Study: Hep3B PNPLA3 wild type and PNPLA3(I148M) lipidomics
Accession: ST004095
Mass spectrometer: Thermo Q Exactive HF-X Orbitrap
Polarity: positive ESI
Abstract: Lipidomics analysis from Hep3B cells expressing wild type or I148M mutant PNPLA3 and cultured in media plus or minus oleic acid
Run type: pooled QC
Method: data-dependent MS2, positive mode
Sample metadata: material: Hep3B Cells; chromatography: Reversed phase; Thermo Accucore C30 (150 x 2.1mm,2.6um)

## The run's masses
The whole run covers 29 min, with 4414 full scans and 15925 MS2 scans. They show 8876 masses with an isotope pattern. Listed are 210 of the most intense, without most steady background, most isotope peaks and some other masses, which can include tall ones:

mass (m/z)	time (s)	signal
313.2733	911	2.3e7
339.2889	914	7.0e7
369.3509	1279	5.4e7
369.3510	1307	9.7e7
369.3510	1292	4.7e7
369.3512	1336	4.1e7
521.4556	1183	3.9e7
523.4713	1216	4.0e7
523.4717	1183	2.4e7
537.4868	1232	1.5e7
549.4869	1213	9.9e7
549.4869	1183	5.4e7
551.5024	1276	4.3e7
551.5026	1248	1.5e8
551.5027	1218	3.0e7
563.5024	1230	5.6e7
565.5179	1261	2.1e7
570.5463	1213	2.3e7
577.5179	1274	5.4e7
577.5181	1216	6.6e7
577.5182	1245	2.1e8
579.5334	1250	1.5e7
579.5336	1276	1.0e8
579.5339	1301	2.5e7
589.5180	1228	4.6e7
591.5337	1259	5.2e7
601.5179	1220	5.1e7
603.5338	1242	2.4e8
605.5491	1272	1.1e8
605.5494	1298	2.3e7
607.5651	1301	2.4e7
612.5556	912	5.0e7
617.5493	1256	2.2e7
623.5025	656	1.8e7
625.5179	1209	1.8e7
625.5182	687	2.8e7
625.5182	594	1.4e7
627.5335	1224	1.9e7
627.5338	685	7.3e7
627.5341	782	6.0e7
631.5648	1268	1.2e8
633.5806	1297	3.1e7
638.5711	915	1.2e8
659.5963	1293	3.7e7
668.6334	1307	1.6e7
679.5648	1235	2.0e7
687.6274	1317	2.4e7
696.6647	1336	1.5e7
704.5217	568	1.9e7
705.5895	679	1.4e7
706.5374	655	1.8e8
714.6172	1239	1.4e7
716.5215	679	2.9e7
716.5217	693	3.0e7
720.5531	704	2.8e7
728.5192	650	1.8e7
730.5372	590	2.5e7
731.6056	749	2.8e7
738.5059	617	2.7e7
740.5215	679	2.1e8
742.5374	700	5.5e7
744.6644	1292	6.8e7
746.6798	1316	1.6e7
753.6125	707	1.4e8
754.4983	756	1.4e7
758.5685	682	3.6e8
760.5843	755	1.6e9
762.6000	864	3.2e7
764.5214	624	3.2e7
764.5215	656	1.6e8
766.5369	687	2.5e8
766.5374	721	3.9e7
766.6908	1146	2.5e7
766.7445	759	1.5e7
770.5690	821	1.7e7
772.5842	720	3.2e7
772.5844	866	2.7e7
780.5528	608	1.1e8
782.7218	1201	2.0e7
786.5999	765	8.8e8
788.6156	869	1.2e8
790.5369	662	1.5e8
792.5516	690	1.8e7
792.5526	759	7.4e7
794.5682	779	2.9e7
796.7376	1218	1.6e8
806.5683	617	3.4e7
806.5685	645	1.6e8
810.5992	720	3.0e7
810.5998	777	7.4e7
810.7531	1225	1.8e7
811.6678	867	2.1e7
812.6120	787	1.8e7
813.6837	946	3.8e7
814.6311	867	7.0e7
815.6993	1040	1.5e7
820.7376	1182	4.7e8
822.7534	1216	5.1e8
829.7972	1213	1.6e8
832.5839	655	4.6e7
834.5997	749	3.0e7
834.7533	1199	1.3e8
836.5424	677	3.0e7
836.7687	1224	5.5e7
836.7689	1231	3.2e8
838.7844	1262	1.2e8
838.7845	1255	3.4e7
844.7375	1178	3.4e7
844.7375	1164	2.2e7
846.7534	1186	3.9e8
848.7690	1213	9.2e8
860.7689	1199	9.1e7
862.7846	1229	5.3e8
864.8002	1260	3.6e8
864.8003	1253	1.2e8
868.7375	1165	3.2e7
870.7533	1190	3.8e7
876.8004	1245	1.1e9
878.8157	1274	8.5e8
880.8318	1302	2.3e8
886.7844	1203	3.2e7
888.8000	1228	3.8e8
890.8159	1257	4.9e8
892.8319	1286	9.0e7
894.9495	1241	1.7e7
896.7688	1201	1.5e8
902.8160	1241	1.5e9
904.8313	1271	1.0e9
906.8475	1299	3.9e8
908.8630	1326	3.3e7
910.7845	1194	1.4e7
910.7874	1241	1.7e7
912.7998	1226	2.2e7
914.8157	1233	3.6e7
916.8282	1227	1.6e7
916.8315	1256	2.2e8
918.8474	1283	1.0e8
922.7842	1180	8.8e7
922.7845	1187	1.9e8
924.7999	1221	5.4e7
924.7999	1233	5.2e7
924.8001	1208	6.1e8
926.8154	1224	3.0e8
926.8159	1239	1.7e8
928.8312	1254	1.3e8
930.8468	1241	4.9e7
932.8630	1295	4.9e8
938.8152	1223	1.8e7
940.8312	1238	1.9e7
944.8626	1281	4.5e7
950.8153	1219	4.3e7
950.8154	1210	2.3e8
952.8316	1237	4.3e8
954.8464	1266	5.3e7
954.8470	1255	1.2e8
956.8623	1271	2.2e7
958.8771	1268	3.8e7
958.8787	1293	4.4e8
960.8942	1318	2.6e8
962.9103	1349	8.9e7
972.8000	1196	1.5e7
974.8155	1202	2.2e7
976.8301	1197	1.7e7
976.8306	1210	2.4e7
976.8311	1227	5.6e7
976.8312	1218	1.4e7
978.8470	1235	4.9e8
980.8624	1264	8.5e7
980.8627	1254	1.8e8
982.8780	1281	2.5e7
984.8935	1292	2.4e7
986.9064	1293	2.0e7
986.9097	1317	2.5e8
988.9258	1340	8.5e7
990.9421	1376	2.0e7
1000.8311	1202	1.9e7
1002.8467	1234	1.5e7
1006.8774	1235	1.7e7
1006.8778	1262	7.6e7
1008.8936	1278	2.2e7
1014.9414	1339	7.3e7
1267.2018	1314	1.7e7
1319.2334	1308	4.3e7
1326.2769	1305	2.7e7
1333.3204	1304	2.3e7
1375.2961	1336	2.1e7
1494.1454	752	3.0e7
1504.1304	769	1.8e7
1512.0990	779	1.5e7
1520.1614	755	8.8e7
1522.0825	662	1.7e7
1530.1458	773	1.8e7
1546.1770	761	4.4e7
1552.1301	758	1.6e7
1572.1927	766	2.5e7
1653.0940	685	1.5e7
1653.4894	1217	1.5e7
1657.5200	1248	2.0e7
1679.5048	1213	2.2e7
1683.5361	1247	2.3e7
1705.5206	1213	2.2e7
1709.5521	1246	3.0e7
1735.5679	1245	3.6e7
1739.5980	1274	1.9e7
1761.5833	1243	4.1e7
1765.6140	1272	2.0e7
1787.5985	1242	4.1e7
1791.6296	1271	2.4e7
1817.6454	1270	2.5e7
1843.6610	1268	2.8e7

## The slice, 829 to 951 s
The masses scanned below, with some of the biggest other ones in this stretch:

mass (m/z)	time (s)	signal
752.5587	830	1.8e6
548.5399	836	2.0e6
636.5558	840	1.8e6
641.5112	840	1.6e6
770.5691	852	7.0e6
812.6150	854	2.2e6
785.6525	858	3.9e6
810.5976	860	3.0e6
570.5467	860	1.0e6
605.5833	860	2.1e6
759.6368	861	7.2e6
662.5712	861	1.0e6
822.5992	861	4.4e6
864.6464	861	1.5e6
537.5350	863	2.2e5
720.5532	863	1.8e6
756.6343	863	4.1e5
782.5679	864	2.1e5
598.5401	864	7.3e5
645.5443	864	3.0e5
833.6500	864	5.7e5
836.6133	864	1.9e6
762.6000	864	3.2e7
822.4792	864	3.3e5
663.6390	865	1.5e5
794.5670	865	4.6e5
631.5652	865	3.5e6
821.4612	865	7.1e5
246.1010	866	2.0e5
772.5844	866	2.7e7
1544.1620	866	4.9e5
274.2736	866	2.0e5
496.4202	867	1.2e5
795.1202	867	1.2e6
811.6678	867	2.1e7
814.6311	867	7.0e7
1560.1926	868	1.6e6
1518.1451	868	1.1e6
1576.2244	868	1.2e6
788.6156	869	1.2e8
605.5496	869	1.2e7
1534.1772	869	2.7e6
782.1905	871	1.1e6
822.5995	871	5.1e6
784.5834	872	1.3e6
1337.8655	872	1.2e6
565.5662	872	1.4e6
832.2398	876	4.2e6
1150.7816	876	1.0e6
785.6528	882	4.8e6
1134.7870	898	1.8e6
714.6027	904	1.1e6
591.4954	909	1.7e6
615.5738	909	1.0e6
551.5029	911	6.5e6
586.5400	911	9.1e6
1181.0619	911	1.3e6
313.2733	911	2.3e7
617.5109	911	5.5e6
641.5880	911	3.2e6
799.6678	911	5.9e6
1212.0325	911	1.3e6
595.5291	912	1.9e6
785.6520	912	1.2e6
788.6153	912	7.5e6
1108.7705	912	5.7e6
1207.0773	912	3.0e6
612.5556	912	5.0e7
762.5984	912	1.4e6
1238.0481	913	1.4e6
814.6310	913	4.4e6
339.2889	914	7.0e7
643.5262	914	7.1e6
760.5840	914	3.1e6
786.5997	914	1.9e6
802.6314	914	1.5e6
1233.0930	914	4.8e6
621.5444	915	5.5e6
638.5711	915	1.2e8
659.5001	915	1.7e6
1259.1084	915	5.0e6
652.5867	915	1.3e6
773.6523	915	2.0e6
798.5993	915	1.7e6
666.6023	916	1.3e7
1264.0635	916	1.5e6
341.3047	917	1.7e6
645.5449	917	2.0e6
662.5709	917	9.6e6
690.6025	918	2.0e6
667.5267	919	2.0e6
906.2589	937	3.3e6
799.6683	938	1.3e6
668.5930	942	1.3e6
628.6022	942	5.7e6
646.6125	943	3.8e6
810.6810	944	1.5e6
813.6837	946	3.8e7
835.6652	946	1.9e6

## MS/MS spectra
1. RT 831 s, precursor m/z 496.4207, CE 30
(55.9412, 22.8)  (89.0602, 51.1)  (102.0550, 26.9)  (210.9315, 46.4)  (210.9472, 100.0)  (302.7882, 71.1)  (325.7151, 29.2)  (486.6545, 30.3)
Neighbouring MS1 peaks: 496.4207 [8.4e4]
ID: No formula scored well. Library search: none.

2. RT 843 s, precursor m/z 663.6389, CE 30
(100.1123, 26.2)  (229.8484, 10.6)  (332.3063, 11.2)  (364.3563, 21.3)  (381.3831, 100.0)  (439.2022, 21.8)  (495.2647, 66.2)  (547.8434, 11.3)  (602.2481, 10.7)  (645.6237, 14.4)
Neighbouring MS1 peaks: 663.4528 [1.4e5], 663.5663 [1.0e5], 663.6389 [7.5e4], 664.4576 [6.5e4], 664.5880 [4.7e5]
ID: Ion formula C42H83N2O3+; adduct and structure open. This ion alone may not settle the call. The spectrum may be mixed.

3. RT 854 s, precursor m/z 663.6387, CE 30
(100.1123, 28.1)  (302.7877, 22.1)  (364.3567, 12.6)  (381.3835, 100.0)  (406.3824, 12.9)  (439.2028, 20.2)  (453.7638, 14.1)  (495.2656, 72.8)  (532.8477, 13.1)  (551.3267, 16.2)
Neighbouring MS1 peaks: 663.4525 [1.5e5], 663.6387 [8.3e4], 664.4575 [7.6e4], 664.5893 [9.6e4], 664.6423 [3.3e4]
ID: Ion formula C42H83N2O3+; adduct and structure open. This ion alone may not settle the call. Much of the strong signal is not assigned to this ion. The spectrum may be mixed.

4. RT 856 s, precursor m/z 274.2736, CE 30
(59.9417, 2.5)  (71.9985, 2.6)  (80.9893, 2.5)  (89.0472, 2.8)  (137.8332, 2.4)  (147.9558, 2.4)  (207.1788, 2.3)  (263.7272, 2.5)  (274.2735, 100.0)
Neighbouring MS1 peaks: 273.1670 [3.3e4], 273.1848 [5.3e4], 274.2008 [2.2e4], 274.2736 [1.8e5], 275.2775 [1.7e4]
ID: Best ion formula, uncertain: C16H36NO2+.

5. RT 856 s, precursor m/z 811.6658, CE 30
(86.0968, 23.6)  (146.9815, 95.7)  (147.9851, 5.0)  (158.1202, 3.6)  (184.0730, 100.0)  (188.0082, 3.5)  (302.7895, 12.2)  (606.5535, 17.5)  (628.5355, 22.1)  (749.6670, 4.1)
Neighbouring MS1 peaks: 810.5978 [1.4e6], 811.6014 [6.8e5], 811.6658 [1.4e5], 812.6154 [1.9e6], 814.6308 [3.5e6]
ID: Best ion formula, uncertain: C47H92N2O6P+. This scan alone may not settle the call. The spectrum may be mixed.

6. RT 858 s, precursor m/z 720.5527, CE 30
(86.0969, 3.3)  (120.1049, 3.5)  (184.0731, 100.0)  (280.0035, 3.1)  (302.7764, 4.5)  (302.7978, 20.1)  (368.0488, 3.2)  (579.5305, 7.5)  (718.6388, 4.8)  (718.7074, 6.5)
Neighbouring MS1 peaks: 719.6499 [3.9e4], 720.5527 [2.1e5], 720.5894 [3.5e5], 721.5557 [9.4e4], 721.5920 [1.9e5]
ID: Ion formula C39H79NO8P+; adduct and structure open. Likely class: Glycerophospholipids.
Annotated peaks:
  184.0731 = C5H15NO4P+

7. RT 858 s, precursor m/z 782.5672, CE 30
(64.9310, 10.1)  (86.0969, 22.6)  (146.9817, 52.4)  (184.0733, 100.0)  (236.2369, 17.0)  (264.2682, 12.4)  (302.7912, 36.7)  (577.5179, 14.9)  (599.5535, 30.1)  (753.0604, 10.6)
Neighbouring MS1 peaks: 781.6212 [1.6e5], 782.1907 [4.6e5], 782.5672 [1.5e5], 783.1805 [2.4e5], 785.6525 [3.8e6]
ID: Best ion formula, uncertain: C44H81NO8P+. Likely class: Glycerophospholipids. This scan alone may not settle the call. The spectrum may be mixed.
Annotated peaks:
  86.0969 = C5H12N+
  184.0733 = C5H15NO4P+
  236.2369 = C16H30N+
  264.2682 = C18H34N+
  599.5535 = C37H76O3P+

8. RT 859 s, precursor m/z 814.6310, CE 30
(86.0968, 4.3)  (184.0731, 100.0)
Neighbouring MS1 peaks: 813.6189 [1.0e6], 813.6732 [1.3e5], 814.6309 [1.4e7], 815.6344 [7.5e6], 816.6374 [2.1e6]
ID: C46H89NO8P+; most likely C46H88NO8P as [M+H]+. No structure assigned. Likely class: Glycerophospholipids.
Annotated peaks:
  86.0968 = C5H12N+
  184.0731 = C5H15NO4P+

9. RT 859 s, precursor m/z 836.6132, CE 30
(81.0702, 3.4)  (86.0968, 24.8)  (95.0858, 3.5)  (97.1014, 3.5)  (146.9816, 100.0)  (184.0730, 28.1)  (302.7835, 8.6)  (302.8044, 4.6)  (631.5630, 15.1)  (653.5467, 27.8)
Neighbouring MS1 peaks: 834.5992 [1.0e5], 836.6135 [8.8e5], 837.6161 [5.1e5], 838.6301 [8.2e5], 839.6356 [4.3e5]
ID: Appears at about the same time as scan 8, and the two masses fit one molecule, C46H88NO8P, as [M+H]+ there and [M+Na]+ here. That would make the ion C46H88NNaO8P+.
Annotated peaks:
  86.0968 = C5H12N+
  146.9816 = C2H5NaO4P+

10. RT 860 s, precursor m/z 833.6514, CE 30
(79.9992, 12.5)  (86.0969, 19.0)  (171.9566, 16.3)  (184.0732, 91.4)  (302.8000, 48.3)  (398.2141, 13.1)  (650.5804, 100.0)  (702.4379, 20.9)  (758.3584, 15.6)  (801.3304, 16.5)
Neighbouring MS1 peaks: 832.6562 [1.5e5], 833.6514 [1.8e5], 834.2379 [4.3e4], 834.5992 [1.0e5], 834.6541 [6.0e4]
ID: Best ion formula, uncertain: C49H90N2O6P+.
Annotated peaks:
  86.0969 = C5H12N+
  184.0732 = C5H15NO4P+

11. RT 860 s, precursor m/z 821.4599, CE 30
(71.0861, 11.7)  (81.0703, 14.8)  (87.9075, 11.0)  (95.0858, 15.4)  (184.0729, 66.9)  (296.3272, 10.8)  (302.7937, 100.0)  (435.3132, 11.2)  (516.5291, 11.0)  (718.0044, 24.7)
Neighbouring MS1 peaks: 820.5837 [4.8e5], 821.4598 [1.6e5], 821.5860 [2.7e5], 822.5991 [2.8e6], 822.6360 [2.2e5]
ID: No formula scored well. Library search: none. The spectrum may be mixed.

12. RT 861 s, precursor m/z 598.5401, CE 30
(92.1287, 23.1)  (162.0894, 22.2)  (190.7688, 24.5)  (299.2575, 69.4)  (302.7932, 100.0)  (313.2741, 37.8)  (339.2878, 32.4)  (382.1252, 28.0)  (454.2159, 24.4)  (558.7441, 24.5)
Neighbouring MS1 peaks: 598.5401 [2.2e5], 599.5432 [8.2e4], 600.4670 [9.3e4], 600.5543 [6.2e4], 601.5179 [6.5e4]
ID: Best ion formula, uncertain: C36H72NO5+. Much of the strong signal is not assigned to this ion.

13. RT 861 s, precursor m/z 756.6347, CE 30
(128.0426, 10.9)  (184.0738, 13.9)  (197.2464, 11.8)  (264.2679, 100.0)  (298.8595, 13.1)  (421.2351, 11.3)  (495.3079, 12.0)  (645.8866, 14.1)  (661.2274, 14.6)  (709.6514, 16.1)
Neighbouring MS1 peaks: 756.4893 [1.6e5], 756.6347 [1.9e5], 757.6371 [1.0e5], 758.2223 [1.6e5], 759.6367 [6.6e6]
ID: [M+H]+ of HexCer 18:1;O2/20:0, C44H85NO8 (rule-based lipid annotation). Double-bond positions are not determined.

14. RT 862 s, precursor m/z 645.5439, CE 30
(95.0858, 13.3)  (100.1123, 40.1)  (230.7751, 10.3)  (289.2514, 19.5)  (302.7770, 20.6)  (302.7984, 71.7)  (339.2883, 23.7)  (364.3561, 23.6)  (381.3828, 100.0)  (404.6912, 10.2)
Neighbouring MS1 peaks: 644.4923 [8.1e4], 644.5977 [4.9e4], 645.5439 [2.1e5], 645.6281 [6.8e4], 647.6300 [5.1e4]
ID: No formula scored well. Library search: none.

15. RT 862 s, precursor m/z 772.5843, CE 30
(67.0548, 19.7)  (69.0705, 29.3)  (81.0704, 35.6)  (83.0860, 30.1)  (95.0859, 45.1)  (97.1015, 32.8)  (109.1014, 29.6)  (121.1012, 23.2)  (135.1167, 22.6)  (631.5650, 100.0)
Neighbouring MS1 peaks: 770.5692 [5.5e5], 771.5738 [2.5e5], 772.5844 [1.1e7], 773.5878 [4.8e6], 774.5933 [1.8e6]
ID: Ion formula C43H83NO8P+; adduct and structure open.
Annotated peaks:
  67.0548 = C5H7+
  69.0705 = C5H9+
  81.0704 = C6H9+
  83.0860 = C6H11+
  95.0859 = C7H11+
  97.1015 = C7H13+
  109.1014 = C8H13+
  121.1012 = C9H13+
  135.1167 = C10H15+

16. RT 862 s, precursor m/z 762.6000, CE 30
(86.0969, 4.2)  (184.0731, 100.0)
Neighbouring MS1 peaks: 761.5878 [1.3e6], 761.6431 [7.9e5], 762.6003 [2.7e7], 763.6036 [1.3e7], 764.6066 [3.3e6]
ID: Lipid PC 34:0 (C42H84NO8P, [M+H]+); chains and positions are not fixed.
Annotated peaks:
  86.0969 = C5H12N+
  184.0731 = C5H15NO4P+

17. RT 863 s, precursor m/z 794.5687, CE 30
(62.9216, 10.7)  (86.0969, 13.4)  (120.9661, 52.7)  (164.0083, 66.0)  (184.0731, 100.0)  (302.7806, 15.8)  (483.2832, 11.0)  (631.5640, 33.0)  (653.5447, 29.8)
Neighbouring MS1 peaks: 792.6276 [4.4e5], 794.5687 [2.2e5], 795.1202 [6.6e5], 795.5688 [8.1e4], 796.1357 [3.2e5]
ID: Ion formula C43H82NNaO8P+; adduct and structure open. Likely class: Glycerophospholipids. This ion alone may not settle the call.
Annotated peaks:
  86.0969 = C5H12N+
  164.0083 = C2H8NNaO4P+
  631.5640 = C39H76NaO4+

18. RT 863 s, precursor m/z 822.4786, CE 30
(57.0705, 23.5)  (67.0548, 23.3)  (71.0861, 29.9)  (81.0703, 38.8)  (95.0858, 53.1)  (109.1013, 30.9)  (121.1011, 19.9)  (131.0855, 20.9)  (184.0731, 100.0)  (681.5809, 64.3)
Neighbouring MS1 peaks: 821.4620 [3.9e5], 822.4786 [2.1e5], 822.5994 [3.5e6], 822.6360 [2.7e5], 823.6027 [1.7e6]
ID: No formula scored well. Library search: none. The spectrum may be mixed.

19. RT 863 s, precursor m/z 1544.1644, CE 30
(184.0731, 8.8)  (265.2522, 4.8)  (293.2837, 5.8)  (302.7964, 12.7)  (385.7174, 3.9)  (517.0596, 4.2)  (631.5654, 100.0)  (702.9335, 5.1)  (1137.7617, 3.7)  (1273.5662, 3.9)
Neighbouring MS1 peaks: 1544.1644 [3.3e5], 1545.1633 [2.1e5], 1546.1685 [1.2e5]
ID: Best ion formula, uncertain: C86H165N2O16P2+. This ion alone may not settle the call. Much of the strong signal is not assigned to this ion.

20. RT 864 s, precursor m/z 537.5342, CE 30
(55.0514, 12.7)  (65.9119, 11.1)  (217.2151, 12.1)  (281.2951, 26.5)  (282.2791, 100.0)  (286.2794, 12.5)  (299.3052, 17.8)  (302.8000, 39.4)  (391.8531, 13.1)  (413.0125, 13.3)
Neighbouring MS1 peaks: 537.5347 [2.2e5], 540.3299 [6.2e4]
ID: C34H69N2O2+; most likely C34H68N2O2 as [M+H]+. No structure assigned.

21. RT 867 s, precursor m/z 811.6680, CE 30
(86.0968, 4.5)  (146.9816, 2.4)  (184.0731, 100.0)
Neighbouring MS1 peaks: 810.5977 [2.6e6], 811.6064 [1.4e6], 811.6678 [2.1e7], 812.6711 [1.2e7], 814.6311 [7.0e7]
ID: Likely the lipid SM 42:3;O2 (C47H91N2O6P, [M+H]+).
Annotated peaks:
  86.0968 = C5H12N+
  184.0731 = C5H15NO4P+

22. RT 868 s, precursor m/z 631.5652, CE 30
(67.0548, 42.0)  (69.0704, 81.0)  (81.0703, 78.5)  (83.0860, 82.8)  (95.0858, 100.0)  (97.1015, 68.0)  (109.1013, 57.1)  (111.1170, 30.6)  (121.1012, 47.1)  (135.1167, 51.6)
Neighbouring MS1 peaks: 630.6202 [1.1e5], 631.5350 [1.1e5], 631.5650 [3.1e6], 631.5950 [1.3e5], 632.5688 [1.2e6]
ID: Ion formula C41H75O4+; adduct and structure open. Likely class: Glycerolipids.
Annotated peaks:
  67.0548 = C5H7+
  69.0704 = C5H9+
  81.0703 = C6H9+
  83.0860 = C6H11+
  95.0858 = C7H11+
  97.1015 = C7H13+
  109.1013 = C8H13+
  111.1170 = C8H15+
  121.1012 = C9H13+
  135.1167 = C10H15+

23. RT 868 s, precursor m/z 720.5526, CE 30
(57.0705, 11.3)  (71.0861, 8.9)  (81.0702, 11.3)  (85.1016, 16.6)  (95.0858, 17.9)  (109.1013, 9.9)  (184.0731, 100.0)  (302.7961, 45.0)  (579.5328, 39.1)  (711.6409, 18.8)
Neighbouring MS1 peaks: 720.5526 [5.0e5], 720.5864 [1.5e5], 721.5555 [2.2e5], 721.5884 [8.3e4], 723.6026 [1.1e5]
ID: Ion formula C39H79NO8P+; adduct and structure open. Likely class: Glycerophospholipids.
Annotated peaks:
  57.0705 = C4H9+
  71.0861 = C5H11+
  81.0702 = C6H9+
  85.1016 = C6H13+
  95.0858 = C7H11+
  109.1013 = C8H13+
  184.0731 = C5H15NO4P+

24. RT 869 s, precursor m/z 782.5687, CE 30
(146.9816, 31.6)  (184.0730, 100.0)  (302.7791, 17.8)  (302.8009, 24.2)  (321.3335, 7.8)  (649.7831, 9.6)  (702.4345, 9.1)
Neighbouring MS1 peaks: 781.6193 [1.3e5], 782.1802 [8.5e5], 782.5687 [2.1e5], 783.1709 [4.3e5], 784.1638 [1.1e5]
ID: C44H81NO8P+; most likely C44H80NO8P as [M+H]+. No structure assigned. Likely class: Glycerophospholipids. The spectrum may be mixed.
Annotated peaks:
  184.0730 = C5H15NO4P+

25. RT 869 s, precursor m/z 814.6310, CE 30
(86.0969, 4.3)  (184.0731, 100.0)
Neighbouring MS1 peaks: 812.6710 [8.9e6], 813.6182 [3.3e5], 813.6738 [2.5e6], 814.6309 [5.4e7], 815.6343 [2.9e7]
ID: C46H89NO8P+; most likely C46H88NO8P as [M+H]+. No structure assigned. Likely class: Glycerophospholipids.
Annotated peaks:
  86.0969 = C5H12N+
  184.0731 = C5H15NO4P+

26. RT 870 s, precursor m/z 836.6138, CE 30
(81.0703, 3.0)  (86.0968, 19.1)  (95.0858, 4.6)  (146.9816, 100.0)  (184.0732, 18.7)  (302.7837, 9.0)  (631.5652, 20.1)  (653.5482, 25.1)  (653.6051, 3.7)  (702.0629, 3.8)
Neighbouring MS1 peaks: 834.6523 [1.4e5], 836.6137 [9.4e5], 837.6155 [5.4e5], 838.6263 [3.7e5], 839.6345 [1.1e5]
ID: Appears at about the same time as scan 8, and together they fit one molecule, C46H88NO8P, as [M+H]+ there and [M+Na]+ here. That would make the ion C46H88NNaO8P+.
Annotated peaks:
  86.0968 = C5H12N+
  95.0858 = C7H11+
  146.9816 = C2H5NaO4P+
  631.5652 = C39H76NaO4+

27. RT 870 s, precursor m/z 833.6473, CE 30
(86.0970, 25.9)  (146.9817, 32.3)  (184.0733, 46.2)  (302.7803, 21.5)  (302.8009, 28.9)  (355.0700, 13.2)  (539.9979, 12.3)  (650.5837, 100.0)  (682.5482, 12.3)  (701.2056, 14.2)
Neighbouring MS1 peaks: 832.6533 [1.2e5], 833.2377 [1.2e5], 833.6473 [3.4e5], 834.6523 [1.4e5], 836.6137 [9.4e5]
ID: Comes out with scan 21, and the two masses fit one molecule, C47H91N2O6P, as [M+H]+ there and [M+Na]+ here. The ion is then C47H91N2NaO6P+.

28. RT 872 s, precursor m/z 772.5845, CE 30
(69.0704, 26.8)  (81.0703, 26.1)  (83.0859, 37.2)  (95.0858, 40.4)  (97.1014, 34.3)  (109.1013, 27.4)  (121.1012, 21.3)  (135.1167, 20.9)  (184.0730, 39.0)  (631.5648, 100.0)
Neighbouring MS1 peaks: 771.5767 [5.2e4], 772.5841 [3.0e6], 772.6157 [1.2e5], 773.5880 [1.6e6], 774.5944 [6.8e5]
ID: Ion formula C43H83NO8P+; adduct and structure open. Likely class: Glycerophospholipids.
Annotated peaks:
  69.0704 = C5H9+
  81.0703 = C6H9+
  83.0859 = C6H11+
  95.0858 = C7H11+
  97.1014 = C7H13+
  109.1013 = C8H13+
  121.1012 = C9H13+
  135.1167 = C10H15+
  184.0730 = C5H15NO4P+

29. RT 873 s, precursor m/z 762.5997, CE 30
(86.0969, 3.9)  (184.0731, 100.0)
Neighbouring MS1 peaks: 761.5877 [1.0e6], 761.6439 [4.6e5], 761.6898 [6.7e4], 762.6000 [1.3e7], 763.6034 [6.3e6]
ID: Lipid PC 34:0 (C42H84NO8P, [M+H]+); chains and positions are not fixed.
Annotated peaks:
  184.0731 = C5H15NO4P+

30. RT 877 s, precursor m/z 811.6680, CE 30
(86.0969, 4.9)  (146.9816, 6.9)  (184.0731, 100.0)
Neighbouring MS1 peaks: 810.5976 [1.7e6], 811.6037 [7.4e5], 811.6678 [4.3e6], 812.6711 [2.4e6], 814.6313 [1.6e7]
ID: Lipid SM 42:3;O2 (C47H91N2O6P, [M+H]+); chains and positions are not fixed.
Annotated peaks:
  86.0969 = C5H12N+
  184.0731 = C5H15NO4P+

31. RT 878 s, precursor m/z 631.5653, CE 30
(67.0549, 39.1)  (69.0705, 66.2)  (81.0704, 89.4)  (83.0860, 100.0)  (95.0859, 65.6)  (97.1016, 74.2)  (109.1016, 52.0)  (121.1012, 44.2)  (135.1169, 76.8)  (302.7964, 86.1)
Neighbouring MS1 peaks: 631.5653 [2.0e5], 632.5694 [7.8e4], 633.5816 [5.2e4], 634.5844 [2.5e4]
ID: Best ion formula, uncertain: C41H75O4+.
Annotated peaks:
  67.0549 = C5H7+
  69.0705 = C5H9+
  81.0704 = C6H9+
  83.0860 = C6H11+
  95.0859 = C7H11+
  97.1016 = C7H13+
  109.1016 = C8H13+
  121.1012 = C9H13+
  135.1169 = C10H15+

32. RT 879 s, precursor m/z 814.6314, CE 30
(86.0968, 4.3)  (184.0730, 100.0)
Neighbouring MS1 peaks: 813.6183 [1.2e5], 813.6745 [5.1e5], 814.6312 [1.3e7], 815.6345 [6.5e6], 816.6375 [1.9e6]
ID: C46H89NO8P+; most likely C46H88NO8P as [M+H]+. No structure assigned. Likely class: Glycerophospholipids.
Annotated peaks:
  86.0968 = C5H12N+
  184.0730 = C5H15NO4P+

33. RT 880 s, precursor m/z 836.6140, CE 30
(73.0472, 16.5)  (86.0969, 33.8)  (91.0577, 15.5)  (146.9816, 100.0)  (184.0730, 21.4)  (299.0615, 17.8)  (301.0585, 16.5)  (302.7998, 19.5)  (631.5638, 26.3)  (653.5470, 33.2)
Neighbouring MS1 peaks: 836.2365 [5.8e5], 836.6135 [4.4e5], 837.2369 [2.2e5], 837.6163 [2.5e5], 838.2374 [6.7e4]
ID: This mass peaks at the same time as that of scan 8, and together they fit one molecule, C46H88NO8P, as [M+H]+ there and [M+Na]+ here. That would make the ion C46H88NNaO8P+.
Annotated peaks:
  86.0969 = C5H12N+
  146.9816 = C2H5NaO4P+
  631.5638 = C39H76NaO4+

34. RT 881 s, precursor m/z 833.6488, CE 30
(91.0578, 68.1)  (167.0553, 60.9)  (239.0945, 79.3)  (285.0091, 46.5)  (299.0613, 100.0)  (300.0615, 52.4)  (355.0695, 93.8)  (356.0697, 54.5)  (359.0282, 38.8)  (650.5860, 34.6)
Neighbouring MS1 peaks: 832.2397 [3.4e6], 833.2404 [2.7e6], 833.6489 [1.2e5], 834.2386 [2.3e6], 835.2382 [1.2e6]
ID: This mass peaks at the same time as that of scan 21, and together they fit one molecule, C47H91N2O6P, as [M+H]+ there and [M+Na]+ here. The ion is then C47H91N2NaO6P+.

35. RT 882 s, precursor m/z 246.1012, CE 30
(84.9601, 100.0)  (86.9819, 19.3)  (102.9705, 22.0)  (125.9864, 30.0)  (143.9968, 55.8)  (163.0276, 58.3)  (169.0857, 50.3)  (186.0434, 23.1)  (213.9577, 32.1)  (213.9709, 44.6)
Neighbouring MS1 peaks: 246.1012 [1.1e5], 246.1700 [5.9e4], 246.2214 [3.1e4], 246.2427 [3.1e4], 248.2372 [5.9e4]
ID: Likely calcium adduct ion: CaC9H20NO4+. The spectrum may be mixed.

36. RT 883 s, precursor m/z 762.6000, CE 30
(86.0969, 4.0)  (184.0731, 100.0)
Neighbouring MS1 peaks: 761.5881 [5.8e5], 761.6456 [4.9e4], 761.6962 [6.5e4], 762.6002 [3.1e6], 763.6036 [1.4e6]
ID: Fragments are those of a phosphatidylcholine. Mass fits PC 34:0, C42H84NO8P, as [M+H]+.
Annotated peaks:
  184.0731 = C5H15NO4P+

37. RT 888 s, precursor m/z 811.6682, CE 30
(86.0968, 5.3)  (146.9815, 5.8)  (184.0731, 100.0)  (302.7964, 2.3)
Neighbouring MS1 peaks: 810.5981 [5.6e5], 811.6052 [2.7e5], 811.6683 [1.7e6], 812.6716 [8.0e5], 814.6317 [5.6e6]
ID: Lipid SM 42:3;O2 (C47H91N2O6P, [M+H]+); chains and positions are not fixed.
Annotated peaks:
  86.0968 = C5H12N+
  184.0731 = C5H15NO4P+

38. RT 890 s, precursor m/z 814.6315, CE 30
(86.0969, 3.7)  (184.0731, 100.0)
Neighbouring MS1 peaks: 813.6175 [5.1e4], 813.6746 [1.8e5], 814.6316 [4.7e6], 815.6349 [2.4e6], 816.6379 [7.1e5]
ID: C46H89NO8P+; most likely C46H88NO8P as [M+H]+. No structure assigned. Likely class: Glycerophospholipids.
Annotated peaks:
  184.0731 = C5H15NO4P+

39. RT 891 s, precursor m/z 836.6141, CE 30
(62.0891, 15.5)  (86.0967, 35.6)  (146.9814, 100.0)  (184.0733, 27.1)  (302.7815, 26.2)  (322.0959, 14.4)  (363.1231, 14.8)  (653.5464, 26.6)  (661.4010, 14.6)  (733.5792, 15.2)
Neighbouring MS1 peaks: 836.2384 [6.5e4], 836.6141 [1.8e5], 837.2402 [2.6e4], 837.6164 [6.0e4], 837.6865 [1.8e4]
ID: This mass peaks at the same time as that of scan 8, and the two masses fit one molecule, C46H88NO8P, as [M+H]+ there and [M+Na]+ here. Lipid PC 38:2 (C46H88NO8P, [M+Na]+); chains and positions are not fixed. This ion alone may not settle the call.
Annotated peaks:
  86.0967 = C5H12N+
  146.9814 = C2H5NaO4P+
  733.5792 = C44H80NO5P+•

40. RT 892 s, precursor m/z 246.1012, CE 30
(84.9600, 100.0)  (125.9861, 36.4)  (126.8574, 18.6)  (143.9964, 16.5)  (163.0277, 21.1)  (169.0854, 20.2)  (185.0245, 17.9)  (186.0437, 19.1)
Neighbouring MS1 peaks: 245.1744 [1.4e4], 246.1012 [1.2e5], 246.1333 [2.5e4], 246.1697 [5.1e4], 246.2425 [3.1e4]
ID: Likely calcium adduct ion: CaC9H20NO4+.

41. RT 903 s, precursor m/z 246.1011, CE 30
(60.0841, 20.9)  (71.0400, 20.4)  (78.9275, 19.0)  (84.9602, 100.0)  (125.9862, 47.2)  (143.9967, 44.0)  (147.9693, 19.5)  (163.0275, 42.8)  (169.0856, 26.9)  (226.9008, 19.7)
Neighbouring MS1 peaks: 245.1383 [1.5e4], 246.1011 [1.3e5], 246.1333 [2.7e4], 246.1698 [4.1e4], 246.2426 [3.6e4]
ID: Likely calcium adduct ion: CaC9H20NO4+.

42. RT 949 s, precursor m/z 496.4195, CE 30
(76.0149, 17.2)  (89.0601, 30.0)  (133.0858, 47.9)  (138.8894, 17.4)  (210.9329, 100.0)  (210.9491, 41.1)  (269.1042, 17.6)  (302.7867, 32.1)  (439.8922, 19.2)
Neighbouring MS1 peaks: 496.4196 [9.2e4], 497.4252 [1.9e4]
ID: No formula scored well. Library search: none.

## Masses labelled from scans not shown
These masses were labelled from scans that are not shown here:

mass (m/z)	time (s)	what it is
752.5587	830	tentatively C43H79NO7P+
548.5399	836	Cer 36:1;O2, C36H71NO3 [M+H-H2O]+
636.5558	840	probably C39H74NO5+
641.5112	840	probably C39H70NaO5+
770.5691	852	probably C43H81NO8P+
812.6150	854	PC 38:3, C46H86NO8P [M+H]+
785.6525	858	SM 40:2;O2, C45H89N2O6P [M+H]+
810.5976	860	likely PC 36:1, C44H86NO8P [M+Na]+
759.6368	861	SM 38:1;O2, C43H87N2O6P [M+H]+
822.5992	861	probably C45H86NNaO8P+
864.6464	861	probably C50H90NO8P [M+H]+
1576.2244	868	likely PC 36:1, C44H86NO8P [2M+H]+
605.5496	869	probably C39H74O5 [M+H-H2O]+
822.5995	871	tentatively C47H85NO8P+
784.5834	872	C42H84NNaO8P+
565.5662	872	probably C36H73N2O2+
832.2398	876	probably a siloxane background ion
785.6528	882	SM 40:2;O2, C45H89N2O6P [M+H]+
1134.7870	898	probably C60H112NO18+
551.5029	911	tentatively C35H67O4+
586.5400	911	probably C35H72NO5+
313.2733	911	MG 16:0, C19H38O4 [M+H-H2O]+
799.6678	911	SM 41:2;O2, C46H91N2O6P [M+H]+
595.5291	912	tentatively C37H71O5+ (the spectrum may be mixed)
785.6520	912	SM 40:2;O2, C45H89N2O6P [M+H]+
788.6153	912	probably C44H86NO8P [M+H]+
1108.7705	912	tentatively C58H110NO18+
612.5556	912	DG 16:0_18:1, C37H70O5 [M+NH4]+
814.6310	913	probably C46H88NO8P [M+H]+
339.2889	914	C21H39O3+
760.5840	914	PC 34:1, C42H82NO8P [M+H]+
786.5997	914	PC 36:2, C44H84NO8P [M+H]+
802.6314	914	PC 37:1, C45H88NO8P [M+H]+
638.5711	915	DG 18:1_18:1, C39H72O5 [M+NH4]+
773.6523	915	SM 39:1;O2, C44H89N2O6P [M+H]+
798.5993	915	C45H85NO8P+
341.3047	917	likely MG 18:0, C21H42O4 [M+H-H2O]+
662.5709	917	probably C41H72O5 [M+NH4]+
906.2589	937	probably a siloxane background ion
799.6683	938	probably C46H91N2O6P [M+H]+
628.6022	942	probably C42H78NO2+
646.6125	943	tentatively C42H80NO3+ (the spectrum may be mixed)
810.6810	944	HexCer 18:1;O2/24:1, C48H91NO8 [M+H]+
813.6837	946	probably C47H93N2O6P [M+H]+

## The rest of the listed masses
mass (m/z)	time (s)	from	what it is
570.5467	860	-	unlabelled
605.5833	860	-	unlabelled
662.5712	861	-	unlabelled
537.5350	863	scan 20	probably C34H68N2O2 [M+H]+
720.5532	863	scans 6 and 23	C39H79NO8P+
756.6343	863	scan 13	HexCer 18:1;O2/20:0, C44H85NO8 [M+H]+
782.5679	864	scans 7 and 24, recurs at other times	probably C44H80NO8P [M+H]+ (the spectrum may be mixed) (perhaps background, or a peak's tail)
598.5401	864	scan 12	tentatively C36H72NO5+ (the spectrum may be mixed)
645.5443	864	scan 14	unlabelled
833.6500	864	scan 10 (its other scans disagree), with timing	tentatively C49H90N2O6P+, though it may just be [M+Na]+ of the molecule that gives 811.6678 (likely SM 42:3;O2)
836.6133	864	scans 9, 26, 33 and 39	likely PC 38:2, C46H88NO8P [M+Na]+
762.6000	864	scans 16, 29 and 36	PC 34:0, C42H84NO8P [M+H]+
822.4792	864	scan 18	unlabelled
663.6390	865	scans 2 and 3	probably C42H83N2O3+ (the spectrum may be mixed)
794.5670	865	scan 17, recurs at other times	probably C43H82NNaO8P+ (perhaps background, or a peak's tail)
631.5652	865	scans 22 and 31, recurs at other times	C41H75O4+ (perhaps background, or a peak's tail)
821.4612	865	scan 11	unlabelled
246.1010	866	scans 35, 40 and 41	probably a calcium adduct ion
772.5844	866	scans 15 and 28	C43H83NO8P+
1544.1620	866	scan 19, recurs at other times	tentatively C86H165N2O16P2+ (the spectrum may be mixed) (perhaps background, or a peak's tail)
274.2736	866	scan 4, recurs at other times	tentatively C16H36NO2+ (perhaps background, or a peak's tail)
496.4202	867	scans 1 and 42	unlabelled
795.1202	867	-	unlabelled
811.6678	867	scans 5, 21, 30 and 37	likely SM 42:3;O2, C47H91N2O6P [M+H]+
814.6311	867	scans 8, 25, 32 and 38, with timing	probably [M+H]+ of the molecule that gives 836.6133 (likely PC 38:2)
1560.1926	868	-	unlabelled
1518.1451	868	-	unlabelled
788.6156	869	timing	probably [M+H]+ of the molecule that gives 1576.2244 (likely PC 36:1)
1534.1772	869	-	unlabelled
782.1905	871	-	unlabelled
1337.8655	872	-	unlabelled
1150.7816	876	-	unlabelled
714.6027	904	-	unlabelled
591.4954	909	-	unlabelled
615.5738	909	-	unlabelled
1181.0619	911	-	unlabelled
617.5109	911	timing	probably [M+Na]+ of the molecule that gives 612.5556 (DG 16:0_18:1)
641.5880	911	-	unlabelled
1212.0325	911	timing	probably [2M+Na]+ of the molecule that gives 612.5556 (DG 16:0_18:1)
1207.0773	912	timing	probably [2M+NH4]+ of the molecule that gives 612.5556 (DG 16:0_18:1)
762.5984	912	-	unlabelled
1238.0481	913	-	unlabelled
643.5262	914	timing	probably [M+Na]+ of the molecule that gives 638.5711 (DG 18:1_18:1)
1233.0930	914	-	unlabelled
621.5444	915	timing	probably [M+H]+ of the molecule that gives 638.5711 (DG 18:1_18:1)
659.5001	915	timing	probably [M+K]+ of the molecule that gives 638.5711 (DG 18:1_18:1)
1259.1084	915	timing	probably [2M+NH4]+ of the molecule that gives 638.5711 (DG 18:1_18:1)
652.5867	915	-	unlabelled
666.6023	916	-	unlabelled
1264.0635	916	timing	probably [2M+Na]+ of the molecule that gives 638.5711 (DG 18:1_18:1)
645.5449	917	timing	probably [M+H]+ of the molecule that gives 662.5709 (C41H72O5)
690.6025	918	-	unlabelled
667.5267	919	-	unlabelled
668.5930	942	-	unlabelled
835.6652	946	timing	probably [M+Na]+ of the molecule that gives 813.6837 (C47H93N2O6P)

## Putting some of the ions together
- At 864 s, 2 masses probably come from one molecule, likely PC 38:2 (C46H88NO8P): 836.6133 [M+Na]+ and 814.6311 [M+H]+.
- At 868 s, 2 masses probably come from one molecule, likely PC 36:1 (C44H86NO8P): 1576.2244 [2M+H]+ and 788.6156 [M+H]+.
- At 912 s, 4 masses probably come from one molecule, DG 16:0_18:1 (C37H70O5): 612.5556 [M+NH4]+, 617.5109 [M+Na]+, 1212.0325 [2M+Na]+ and 1207.0773 [2M+NH4]+.
- At 915 s, 6 masses probably come from one molecule, DG 18:1_18:1 (C39H72O5): 638.5711 [M+NH4]+, 621.5444 [M+H]+, 643.5262 [M+Na]+, 659.5001 [M+K]+, 1264.0635 [2M+Na]+ and 1259.1084 [2M+NH4]+.
- At 917 s, 2 masses probably come from one molecule, C41H72O5: 662.5709 [M+NH4]+ and 645.5449 [M+H]+.
- At 946 s, 2 masses probably come from one molecule, C47H93N2O6P: 813.6837 [M+H]+ and 835.6652 [M+Na]+.